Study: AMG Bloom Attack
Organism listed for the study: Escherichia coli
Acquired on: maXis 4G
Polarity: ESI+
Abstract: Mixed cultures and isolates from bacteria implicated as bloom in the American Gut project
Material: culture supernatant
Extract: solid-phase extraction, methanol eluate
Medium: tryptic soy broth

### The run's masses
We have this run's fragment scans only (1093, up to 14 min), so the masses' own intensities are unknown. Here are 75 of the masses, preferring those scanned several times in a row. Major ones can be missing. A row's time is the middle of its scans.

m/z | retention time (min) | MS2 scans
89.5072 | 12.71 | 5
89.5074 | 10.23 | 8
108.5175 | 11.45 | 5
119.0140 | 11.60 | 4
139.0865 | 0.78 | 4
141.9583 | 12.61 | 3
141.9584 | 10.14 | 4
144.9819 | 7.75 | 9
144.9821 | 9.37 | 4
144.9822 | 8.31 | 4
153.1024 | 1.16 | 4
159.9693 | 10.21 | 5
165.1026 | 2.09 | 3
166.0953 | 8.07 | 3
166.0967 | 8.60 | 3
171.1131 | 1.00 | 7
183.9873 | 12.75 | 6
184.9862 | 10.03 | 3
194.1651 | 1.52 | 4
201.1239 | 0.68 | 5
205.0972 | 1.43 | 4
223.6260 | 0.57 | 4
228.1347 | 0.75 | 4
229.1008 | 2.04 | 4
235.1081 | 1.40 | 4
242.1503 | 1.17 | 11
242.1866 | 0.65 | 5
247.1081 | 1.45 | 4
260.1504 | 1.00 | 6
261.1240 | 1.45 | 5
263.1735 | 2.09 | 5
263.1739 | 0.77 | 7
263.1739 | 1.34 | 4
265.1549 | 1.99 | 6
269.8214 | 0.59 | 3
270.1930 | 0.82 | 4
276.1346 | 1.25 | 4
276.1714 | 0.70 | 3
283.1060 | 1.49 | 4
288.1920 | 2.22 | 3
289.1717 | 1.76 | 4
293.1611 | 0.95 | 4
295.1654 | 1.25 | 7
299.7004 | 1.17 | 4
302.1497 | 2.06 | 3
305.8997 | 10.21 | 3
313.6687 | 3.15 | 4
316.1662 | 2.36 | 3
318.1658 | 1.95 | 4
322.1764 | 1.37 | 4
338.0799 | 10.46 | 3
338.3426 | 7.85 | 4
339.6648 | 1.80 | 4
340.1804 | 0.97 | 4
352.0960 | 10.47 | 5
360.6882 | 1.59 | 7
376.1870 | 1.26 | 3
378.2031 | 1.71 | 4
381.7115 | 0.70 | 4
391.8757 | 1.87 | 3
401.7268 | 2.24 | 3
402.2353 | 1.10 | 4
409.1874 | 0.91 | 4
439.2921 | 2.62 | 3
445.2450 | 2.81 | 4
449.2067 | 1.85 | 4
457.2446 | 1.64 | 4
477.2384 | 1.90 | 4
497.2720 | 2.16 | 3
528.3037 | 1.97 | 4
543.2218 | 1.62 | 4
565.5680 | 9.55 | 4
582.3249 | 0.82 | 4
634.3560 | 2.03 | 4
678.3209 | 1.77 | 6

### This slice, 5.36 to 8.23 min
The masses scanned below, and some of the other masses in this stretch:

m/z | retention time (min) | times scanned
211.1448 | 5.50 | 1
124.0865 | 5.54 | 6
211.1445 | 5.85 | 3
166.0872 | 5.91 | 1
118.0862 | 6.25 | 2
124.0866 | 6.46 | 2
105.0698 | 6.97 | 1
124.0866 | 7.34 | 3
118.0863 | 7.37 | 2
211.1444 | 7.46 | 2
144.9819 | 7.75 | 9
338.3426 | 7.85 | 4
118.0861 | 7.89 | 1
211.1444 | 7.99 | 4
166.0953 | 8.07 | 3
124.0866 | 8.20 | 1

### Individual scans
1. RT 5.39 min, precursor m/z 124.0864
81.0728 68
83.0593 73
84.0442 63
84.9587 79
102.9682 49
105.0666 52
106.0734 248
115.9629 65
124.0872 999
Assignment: Ion formula C6H10N3+; adduct and structure open. This scan alone may not settle the call.

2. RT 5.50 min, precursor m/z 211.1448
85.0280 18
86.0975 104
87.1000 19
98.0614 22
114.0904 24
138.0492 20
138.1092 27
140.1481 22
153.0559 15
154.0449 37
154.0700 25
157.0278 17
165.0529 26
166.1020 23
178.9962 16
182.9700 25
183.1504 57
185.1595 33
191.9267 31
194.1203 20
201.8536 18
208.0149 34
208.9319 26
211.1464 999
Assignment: Losses from the precursor: CO to 183.1504. By mass alone: 98.0614 C5H8NO+, 86.0975 C5H12N+. Often a marker: 86.0975 (leucine or isoleucine immonium); isomers are possible. No confident formula. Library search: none.

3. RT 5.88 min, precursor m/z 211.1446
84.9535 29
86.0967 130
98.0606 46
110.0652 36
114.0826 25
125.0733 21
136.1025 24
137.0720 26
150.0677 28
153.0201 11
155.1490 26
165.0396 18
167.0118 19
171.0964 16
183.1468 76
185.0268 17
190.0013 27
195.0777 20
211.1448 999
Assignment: Ion C11H19N2O2+, likely [M+H]+ of C11H18N2O2; structure open.

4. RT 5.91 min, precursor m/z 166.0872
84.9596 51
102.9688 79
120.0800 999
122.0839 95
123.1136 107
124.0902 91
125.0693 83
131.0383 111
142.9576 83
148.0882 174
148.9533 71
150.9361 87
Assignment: Ion C9H12NO2+, likely [M+H]+ of C9H11NO2; structure open. Estimated probability 0.88.
Candidates for C9H11NO2 [M+H]+, with the chance of each:
Phenylalanine, NC(Cc1ccccc1)C(=O)O, p=0.16
something else, p=0.84
Assigned peaks:
120.0800: C8H10N+ (CH2O2 lost)

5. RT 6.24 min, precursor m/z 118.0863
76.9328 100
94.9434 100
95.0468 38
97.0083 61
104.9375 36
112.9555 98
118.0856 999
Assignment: Tentative composition C5H12NO2+. This scan alone may not settle the call.

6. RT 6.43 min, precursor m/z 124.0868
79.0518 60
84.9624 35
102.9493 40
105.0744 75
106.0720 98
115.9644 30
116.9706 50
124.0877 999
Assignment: Tentative composition C6H10N3+.

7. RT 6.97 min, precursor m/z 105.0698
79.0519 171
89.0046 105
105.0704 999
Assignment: Ion formula C8H9+; adduct and structure open. This scan alone may not settle the call.

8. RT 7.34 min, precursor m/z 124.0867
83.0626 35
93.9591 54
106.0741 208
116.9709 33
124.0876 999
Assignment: Ion formula C6H10N3+; adduct and structure open. This scan alone may not settle the call.

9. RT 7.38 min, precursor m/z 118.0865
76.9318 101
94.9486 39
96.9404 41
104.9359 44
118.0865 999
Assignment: Tentative composition C5H12NO2+.

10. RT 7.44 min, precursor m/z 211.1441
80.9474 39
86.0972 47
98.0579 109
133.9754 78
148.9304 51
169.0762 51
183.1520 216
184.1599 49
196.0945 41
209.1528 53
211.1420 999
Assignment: Tentative composition C11H19N2O2+.

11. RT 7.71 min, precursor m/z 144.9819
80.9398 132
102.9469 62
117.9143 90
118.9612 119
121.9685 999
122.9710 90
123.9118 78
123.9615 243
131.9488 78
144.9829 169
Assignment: Reads as inorganic or metal-containing ion. Estimated probability 0.80.

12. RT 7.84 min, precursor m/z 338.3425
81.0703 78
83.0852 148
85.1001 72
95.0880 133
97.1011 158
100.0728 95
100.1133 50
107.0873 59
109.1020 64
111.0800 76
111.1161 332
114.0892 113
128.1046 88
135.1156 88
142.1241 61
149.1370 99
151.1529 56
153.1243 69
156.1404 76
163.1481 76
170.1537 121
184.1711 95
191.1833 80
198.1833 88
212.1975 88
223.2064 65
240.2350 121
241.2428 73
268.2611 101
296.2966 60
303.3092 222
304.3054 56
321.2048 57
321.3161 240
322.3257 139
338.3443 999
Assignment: Probably FA 22:1 amide, C22H43NO, as [M+H]+.

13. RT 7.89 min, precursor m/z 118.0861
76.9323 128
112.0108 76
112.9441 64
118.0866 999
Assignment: Ion formula C5H12NO2+; adduct and structure open.

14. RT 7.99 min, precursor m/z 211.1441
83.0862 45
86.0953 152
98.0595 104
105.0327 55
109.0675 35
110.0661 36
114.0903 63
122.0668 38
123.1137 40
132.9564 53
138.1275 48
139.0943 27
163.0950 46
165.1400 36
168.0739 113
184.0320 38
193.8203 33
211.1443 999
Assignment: Ion C11H19N2O2+, likely [M+H]+ of C11H18N2O2; structure open.

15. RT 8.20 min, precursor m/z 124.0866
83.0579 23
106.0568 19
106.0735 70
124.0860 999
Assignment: Ion formula C6H10N3+; adduct and structure open. This scan alone may not settle the call.

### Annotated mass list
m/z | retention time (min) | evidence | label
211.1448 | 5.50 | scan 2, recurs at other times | no label (perhaps background, or a peak's tail)
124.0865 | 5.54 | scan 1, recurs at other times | probably C6H10N3+ (perhaps background, or a peak's tail)
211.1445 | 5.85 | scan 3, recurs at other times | probably C11H18N2O2 [M+H]+ (perhaps background, or a peak's tail)
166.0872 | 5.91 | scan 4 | probably C9H11NO2 [M+H]+
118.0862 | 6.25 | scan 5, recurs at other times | tentatively C5H12NO2+ (perhaps background, or a peak's tail)
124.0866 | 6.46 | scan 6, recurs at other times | tentatively C6H10N3+ (perhaps background, or a peak's tail)
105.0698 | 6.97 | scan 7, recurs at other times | probably C8H9+ (perhaps background, or a peak's tail)
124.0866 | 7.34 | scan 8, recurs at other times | probably C6H10N3+ (perhaps background, or a peak's tail)
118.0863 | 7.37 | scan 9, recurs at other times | tentatively C5H12NO2+ (perhaps background, or a peak's tail)
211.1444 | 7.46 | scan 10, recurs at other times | tentatively C11H19N2O2+ (perhaps background, or a peak's tail)
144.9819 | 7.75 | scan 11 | probably an inorganic or metal-containing ion
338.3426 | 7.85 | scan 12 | likely FA 22:1 amide, C22H43NO [M+H]+, usually a lab contaminant
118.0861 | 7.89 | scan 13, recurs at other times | probably C5H12NO2+ (perhaps background, or a peak's tail)
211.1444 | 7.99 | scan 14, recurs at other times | probably C11H18N2O2 [M+H]+ (perhaps background, or a peak's tail)
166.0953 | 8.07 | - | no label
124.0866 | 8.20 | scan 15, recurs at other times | probably C6H10N3+ (perhaps background, or a peak's tail)